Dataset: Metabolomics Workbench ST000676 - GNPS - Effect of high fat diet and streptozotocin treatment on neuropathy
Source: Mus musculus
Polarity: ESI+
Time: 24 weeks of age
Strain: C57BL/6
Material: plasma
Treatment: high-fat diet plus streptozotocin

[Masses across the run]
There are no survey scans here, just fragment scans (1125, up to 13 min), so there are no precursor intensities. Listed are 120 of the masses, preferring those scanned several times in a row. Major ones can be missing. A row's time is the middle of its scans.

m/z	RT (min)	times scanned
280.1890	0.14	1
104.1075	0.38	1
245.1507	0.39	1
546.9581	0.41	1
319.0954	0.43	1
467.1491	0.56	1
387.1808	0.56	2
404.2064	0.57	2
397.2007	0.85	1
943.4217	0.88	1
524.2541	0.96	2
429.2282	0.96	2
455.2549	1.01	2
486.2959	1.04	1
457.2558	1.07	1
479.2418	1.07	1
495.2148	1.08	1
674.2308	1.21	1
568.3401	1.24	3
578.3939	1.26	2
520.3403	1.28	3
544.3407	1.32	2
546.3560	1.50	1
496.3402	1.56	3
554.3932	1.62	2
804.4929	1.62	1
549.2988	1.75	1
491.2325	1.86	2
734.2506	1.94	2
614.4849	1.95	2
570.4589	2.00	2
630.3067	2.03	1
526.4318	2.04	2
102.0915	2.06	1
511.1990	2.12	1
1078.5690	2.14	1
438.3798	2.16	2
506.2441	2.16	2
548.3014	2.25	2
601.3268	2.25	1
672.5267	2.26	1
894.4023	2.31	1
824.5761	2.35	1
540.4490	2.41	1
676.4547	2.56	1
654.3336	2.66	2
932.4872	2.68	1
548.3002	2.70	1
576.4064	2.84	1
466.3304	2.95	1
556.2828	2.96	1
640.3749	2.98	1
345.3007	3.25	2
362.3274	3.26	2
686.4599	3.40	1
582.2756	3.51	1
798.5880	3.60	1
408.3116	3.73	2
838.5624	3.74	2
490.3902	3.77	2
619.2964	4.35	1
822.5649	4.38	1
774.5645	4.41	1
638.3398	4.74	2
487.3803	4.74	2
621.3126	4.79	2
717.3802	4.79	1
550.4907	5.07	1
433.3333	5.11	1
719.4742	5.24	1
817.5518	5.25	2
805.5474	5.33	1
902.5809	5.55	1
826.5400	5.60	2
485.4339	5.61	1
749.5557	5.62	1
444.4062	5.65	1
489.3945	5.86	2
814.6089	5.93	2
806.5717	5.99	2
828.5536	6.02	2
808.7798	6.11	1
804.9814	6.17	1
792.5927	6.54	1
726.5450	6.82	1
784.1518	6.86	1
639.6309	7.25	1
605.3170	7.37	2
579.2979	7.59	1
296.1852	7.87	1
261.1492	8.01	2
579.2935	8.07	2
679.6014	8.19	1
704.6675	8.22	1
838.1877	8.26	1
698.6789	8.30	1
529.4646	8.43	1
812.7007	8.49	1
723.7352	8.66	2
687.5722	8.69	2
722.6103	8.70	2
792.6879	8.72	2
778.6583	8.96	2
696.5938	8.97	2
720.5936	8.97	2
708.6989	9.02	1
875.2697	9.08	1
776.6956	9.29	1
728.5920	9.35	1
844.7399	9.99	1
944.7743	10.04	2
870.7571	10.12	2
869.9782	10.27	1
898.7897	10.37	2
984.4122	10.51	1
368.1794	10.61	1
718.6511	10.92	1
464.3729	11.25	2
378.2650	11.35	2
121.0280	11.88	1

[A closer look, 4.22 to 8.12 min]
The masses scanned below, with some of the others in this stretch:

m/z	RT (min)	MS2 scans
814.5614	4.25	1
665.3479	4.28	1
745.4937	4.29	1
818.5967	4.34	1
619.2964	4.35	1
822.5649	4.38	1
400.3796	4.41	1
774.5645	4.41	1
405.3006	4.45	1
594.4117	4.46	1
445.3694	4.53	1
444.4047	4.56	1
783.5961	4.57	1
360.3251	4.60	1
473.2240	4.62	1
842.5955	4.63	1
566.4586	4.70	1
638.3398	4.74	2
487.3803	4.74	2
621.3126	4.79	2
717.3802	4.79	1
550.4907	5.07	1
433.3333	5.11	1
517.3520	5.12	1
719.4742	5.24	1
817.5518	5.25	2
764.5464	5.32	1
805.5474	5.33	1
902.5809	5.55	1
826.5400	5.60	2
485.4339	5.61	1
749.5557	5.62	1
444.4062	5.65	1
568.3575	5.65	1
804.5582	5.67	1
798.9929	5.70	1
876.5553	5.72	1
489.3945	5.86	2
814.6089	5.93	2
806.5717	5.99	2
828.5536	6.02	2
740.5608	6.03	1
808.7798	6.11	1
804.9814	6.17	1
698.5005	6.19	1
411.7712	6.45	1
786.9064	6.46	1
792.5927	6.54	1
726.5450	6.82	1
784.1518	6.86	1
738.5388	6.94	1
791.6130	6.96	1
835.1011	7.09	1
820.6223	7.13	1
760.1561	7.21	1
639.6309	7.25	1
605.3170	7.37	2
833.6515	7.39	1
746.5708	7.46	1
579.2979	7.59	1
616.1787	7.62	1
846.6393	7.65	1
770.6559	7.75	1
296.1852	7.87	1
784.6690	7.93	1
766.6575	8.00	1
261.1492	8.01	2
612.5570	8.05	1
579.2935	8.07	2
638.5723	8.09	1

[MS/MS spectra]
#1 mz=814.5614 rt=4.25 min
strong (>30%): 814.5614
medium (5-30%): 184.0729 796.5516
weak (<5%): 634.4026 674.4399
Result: C44H81NO10P+; most likely C44H80NO10P as [M+H]+. No structure assigned. (p = 0.80).
Peak assignments: 184.0729 C5H15NO4P+ | 674.4399 C35H65NO9P+ loss of C9H16O | 796.5516 C44H79NO9P+ loss of H2O | 814.5614 C44H81NO10P+ (precursor)

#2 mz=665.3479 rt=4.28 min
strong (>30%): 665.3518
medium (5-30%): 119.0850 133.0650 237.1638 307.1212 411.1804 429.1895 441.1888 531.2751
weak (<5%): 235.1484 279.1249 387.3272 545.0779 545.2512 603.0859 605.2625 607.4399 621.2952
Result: By mass alone: 119.0850 C9H11+.

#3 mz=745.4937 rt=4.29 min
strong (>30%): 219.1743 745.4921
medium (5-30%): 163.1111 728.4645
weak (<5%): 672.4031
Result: Tentatively CC(C)(C)c1cc(Cn2c(=O)n(Cc3cc(C(C)(C)C)c(O)c(C(C)(C)C)c3)c(=O)n(Cc3cc(C(C)(C)C)c(O)c(C(C)(C)C)c3)c2=O)ccc1O (C44H61N3O6, [M+NH4]+). (p = 0.67).
Chance of each structure for C44H61N3O6 [M+NH4]+: CC(C)(C)c1cc(Cn2c(=O)n(Cc3cc(C(C)(C)C)c(O)c(C(C)(C)C)c3)c(=O)n(Cc3cc(C(C)(C)C)c(O)c(C(C)(C)C)c3)c2=O)ccc1O 67% | something else 33%
Peak assignments: 163.1111 C11H15O+ | 219.1743 C15H23O+ | 672.4031 C40H54N3O6+ loss of C4H11N | 728.4645 C44H62N3O6+ loss of NH3 | 745.4921 C44H65N4O6+ (precursor)

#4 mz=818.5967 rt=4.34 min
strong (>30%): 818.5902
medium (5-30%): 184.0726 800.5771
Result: Best ion formula, uncertain: C44H85NO10P+. (p = 0.58).
Peak assignments: 184.0726 C5H15NO4P+ | 800.5771 C44H83NO9P+ loss of H2O | 818.5902 C44H85NO10P+ (precursor)

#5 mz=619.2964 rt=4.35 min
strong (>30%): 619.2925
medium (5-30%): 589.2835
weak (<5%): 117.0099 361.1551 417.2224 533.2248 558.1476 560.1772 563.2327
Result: Neutral losses: CH2O to 589.2835, C4H8 to 563.2327.

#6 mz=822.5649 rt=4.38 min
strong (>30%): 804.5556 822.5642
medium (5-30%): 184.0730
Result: Likely the lipid PC 38:6;O (C46H80NO9P, [M+H]+). (p = 0.82).
Peak assignments: 184.0730 C5H15NO4P+ | 804.5556 C46H79NO8P+ loss of H2O | 822.5642 C46H81NO9P+ (precursor)

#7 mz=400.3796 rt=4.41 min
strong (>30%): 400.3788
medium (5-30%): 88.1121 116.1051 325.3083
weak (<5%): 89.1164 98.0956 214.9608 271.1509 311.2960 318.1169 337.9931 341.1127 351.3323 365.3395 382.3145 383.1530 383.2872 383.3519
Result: C24H50NO3+; most likely C24H49NO3 as [M+H]+. No structure assigned. (p = 0.89). Class: Fatty Acyls.
Chance of each structure for C24H49NO3 [M+H]+: N,N-bis(3-hydroxypropyl)octadecanamide, CCCCCCCCCCCCCCCCCC(=O)N(CCCO)CCCO 9% | N,N-bis(2-hydroxypropyl)octadecanamide, CCCCCCCCCCCCCCCCCC(=O)N(CC(C)O)CC(C)O 4% | something else 87%
Peak assignments: 88.1121 C5H14N+ | 98.0956 C6H12N+ | 311.2960 C20H39O2+ loss of C4H11NO | 325.3083 C21H41O2+ loss of C3H9NO | 365.3395 C24H45O2+ loss of H2O + NH3 | 383.3519 C24H47O3+ loss of NH3 | 400.3788 C24H50NO3+ (precursor)

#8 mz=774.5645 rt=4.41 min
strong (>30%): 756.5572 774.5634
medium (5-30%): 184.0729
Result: Likely the lipid PC 34:2;O (C42H80NO9P, [M+H]+). (p = 0.75).
Peak assignments: 184.0729 C5H15NO4P+ | 756.5572 C42H79NO8P+ loss of H2O | 774.5634 C42H81NO9P+ (precursor)

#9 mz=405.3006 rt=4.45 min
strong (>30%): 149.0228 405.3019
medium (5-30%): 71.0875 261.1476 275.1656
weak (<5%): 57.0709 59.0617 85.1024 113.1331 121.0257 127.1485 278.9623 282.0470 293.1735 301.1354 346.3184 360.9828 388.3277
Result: [M+H]+ of C25H40O4; a weak lead is 2-O-(6-methylheptyl) 1-O-nonyl benzene-1,2-dicarboxylate, CCCCCCCCCOC(=O)c1ccccc1C(=O)OCCCCCC(C)C or something close to it. (p = 0.52).
Peak assignments: 57.0709 C4H9+ | 113.1331 C8H17+ | 127.1485 C9H19+ | 149.0228 C8H5O3+ | 261.1476 C16H21O3+ loss of C9H20O | 275.1656 C17H23O3+ loss of C8H18O | 293.1735 C17H25O4+ loss of C8H16 | 405.3019 C25H41O4+ (precursor)

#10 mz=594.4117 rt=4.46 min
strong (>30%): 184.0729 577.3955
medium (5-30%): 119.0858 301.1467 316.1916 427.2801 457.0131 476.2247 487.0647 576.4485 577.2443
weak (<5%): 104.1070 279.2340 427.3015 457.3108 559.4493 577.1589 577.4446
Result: Tentatively the lipid PC 22:0 (C30H60NO8P, [M+H]+). (p = 0.62).
Peak assignments: 119.0858 C9H11+ | 184.0729 C5H15NO4P+ | 316.1916 C19H26NO3+ | 427.2801 C20H44O7P+ loss of C10H17NO

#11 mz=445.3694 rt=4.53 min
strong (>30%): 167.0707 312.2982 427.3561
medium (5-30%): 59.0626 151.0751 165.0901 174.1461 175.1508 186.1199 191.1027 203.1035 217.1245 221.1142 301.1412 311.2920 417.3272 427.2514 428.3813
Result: Ion formula C29H49O3+; adduct and structure open.

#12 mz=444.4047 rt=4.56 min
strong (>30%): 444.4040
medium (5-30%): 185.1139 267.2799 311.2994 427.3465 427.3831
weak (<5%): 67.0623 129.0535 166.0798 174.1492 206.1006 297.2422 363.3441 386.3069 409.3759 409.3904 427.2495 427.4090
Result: Best ion formula, uncertain: C26H54NO4+. A better scan would help confirm this.

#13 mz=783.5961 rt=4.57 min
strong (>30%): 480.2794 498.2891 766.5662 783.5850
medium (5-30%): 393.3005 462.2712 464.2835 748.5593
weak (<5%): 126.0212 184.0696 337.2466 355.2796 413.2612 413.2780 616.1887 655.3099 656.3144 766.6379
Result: C44H83N2O7S+; most likely C44H79NO7S as [M+NH4]+. No structure assigned.

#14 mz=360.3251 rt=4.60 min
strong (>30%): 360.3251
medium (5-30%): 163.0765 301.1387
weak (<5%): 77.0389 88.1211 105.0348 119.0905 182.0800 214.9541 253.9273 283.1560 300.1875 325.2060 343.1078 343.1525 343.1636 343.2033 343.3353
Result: Ion formula C22H43NNaO+; adduct and structure open. This ion alone may not settle the call.

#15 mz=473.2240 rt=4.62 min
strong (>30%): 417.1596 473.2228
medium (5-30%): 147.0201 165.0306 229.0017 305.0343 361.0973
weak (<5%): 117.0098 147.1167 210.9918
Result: Neutral losses: C4H8 to 417.1596. Candidate ion formulas, none certain: C23H39O6P2+, score 0.09.

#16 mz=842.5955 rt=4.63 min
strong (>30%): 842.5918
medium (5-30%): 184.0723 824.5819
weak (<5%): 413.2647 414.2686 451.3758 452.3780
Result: Best ion formula, uncertain: C46H85NO10P+. A better scan would help confirm this. (p = 0.76).
Peak assignments: 184.0723 C5H15NO4P+ | 413.2647 C19H42O7P+ | 451.3758 C28H51O4+ | 824.5819 C46H83NO9P+ loss of H2O | 842.5918 C46H85NO10P+ (precursor)

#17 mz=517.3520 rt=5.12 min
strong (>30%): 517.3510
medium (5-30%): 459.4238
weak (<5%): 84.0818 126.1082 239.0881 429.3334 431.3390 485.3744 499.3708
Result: Ion formula C29H50NaO6+; adduct and structure open. This ion alone may not settle the call.

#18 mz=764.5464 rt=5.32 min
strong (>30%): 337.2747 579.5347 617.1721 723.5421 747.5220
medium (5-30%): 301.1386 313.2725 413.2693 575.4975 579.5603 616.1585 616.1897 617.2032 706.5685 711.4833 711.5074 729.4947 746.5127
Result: Ion formula C40H79NO10P+; adduct and structure open. (p = 0.94).
Peak assignments: 313.2725 C19H37O3+ | 337.2747 C21H37O3+ | 413.2693 C26H37O4+ | 579.5347 C37H71O4+ loss of C3H8NO6P | 746.5127 C40H75O10P+• | 747.5220 C40H76O10P+ loss of NH3

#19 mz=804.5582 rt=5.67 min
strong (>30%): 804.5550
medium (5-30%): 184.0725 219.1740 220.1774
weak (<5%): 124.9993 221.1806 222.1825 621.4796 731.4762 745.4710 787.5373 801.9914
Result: [M+H]+ of PC 38:7, C46H78NO8P (rule-based lipid annotation).
Peak assignments: 184.0725 C5H15NO4P+ | 219.1740 C15H23O+ | 804.5550 C46H79NO8P+ (precursor)

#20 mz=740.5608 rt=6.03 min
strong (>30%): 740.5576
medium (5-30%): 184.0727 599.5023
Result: Ion formula C42H79NO7P+; adduct and structure open. (p = 0.91).
Peak assignments: 184.0727 C5H15NO4P+ | 599.5023 C39H67O4+ | 740.5576 C42H79NO7P+ (precursor)

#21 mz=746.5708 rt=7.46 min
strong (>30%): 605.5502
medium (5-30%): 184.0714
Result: Ion formula C41H81NO8P+; adduct and structure open. (p = 0.99).
Peak assignments: 605.5502 C39H73O4+ loss of C2H8NO4P

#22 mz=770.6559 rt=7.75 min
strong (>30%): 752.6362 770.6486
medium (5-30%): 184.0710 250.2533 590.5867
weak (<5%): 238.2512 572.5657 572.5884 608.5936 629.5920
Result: C45H88NO8+; most likely C45H87NO8 as [M+H]+. No structure assigned. (p = 0.98).
Peak assignments: 250.2533 C17H32N+ | 590.5867 C39H76NO2+ loss of C6H12O6 | 752.6362 C45H86NO7+ loss of H2O | 770.6486 C45H88NO8+ (precursor)

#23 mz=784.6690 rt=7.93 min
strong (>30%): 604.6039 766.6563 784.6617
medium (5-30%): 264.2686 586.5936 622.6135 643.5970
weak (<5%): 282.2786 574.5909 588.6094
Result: C46H90NO8+; most likely C46H89NO8 as [M+H]+. No structure assigned. (p = 1.00).
Peak assignments: 264.2686 C18H34N+ | 586.5936 C40H76NO+ loss of C6H14O7 | 604.6039 C40H78NO2+ loss of C6H12O6 | 622.6135 C40H80NO3+ loss of C6H10O5 | 766.6563 C46H88NO7+ loss of H2O | 784.6617 C46H90NO8+ (precursor)

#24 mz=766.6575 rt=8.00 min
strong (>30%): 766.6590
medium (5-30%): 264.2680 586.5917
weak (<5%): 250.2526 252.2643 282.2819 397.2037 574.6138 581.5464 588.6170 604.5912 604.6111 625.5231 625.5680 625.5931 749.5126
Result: Appears at about the same time as scan 23, and the two masses fit one molecule, C46H89NO8, as [M+H]+ there and [M+H-H2O]+ here. The ion is then C46H88NO7+.
Peak assignments: 250.2526 C17H32N+ | 264.2680 C18H34N+ | 581.5464 C37H73O4+ loss of C9H15NO3 | 586.5917 C40H76NO+ loss of C6H12O6 | 625.5931 C43H77O2+ | 766.6590 C46H88NO7+ (precursor)

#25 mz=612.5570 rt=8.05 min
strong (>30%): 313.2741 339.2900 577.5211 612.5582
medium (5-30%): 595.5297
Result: DG 16:0_18:1, C37H70O5, [M+NH4]+; diacylglycerol by its class-specific fragments.
Peak assignments: 313.2741 C19H37O3+ | 339.2900 C21H39O3+ | 577.5211 C37H69O4+ loss of H2O + NH3 | 595.5297 C37H71O5+ loss of NH3 | 612.5582 C37H74NO5+ (precursor)

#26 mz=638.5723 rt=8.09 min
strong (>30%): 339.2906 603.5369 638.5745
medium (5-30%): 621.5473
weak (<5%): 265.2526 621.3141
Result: [M+NH4]+ of DG 18:1_18:1, C39H72O5 (rule-based lipid annotation).
Peak assignments: 339.2906 C21H39O3+ | 603.5369 C39H71O4+ loss of H2O + NH3 | 621.5473 C39H73O5+ loss of NH3 | 638.5745 C39H76NO5+ (precursor)

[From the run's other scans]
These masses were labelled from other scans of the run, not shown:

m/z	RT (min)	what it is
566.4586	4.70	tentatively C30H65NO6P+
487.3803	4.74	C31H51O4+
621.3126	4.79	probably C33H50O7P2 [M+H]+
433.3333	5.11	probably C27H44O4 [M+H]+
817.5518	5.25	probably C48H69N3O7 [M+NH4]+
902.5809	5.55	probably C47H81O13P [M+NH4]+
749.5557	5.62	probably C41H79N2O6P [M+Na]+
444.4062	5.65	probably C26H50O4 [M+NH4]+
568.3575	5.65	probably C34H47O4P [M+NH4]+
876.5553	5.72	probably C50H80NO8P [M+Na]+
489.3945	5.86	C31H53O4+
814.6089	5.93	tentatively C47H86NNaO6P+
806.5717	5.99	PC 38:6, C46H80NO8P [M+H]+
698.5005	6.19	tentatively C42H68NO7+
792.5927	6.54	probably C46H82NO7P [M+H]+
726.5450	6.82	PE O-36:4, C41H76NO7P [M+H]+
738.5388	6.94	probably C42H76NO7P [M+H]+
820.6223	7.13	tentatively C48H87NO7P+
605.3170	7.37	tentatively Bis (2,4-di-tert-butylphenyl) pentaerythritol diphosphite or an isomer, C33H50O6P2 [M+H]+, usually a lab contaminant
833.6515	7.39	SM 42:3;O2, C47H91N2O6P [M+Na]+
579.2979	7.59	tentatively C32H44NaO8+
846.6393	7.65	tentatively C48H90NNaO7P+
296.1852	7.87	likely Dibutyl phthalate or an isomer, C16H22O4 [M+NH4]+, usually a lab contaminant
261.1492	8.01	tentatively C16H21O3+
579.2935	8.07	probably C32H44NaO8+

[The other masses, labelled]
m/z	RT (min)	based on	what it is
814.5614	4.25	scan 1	probably C44H80NO10P [M+H]+
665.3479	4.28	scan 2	unknown
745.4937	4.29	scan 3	tentatively CC(C)(C)c1cc(Cn2c(=O)n(Cc3cc(C(C)(C)C)c(O)c(C(C)(C)C)c3)c(=O)n(Cc3cc(C(C)(C)C)c(O)c(C(C)(C)C)c3)c2=O)ccc1O, C44H61N3O6 [M+NH4]+, usually a lab contaminant
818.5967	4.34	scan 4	tentatively C44H85NO10P+
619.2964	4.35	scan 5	unknown
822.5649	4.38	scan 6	likely PC 38:6;O, C46H80NO9P [M+H]+
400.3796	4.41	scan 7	probably C24H49NO3 [M+H]+
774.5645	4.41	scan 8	likely PC 34:2;O, C42H80NO9P [M+H]+
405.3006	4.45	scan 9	tentatively 2-O-(6-methylheptyl) 1-O-nonyl benzene-1,2-dicarboxylate or an isomer, C25H40O4 [M+H]+, usually a lab contaminant
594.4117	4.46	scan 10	tentatively PC 22:0, C30H60NO8P [M+H]+
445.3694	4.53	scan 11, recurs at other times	probably C29H49O3+ (perhaps background, or a peak's tail)
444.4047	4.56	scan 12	tentatively C26H54NO4+
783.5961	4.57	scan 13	probably C44H79NO7S [M+NH4]+
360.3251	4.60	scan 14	probably C22H43NNaO+
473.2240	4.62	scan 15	unknown
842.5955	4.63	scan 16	tentatively C46H85NO10P+
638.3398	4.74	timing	probably [M+NH4]+ of the molecule that gives 621.3126 (C33H50O7P2)
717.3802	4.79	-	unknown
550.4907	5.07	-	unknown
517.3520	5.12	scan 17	probably C29H50NaO6+
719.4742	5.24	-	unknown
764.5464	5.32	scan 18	C40H79NO10P+
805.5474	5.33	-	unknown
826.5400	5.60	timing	probably [M+Na]+ of the molecule that gives 804.5582 (PC 38:7)
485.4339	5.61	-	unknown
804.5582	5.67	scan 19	PC 38:7, C46H78NO8P [M+H]+
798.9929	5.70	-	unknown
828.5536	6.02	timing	probably [M+Na]+ of the molecule that gives 806.5717 (PC 38:6)
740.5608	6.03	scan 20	C42H79NO7P+
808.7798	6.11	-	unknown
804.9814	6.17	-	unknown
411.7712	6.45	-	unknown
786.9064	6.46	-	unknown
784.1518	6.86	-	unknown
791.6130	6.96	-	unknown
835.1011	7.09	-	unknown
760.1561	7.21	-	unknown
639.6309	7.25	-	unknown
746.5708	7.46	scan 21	C41H81NO8P+
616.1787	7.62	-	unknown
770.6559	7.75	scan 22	probably C45H87NO8 [M+H]+
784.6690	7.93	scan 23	probably C46H89NO8 [M+H]+
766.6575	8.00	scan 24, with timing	probably [M+H-H2O]+ of the molecule that gives 784.6690 (C46H89NO8)
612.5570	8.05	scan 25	DG 16:0_18:1, C37H70O5 [M+NH4]+
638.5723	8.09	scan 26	DG 18:1_18:1, C39H72O5 [M+NH4]+

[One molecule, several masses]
- At 4.79 min, 2 masses probably come from one molecule, C33H50O7P2: 621.3126 [M+H]+ and 638.3398 [M+NH4]+.
- At 5.67 min, 2 masses probably come from one molecule, PC 38:7 (C46H78NO8P): 804.5582 [M+H]+ and 826.5400 [M+Na]+.
- At 5.99 min, 2 masses probably come from one molecule, PC 38:6 (C46H80NO8P): 806.5717 [M+H]+ and 828.5536 [M+Na]+.
- At 7.93 min, 2 masses probably come from one molecule, C46H89NO8: 784.6690 [M+H]+ and 766.6575 [M+H-H2O]+.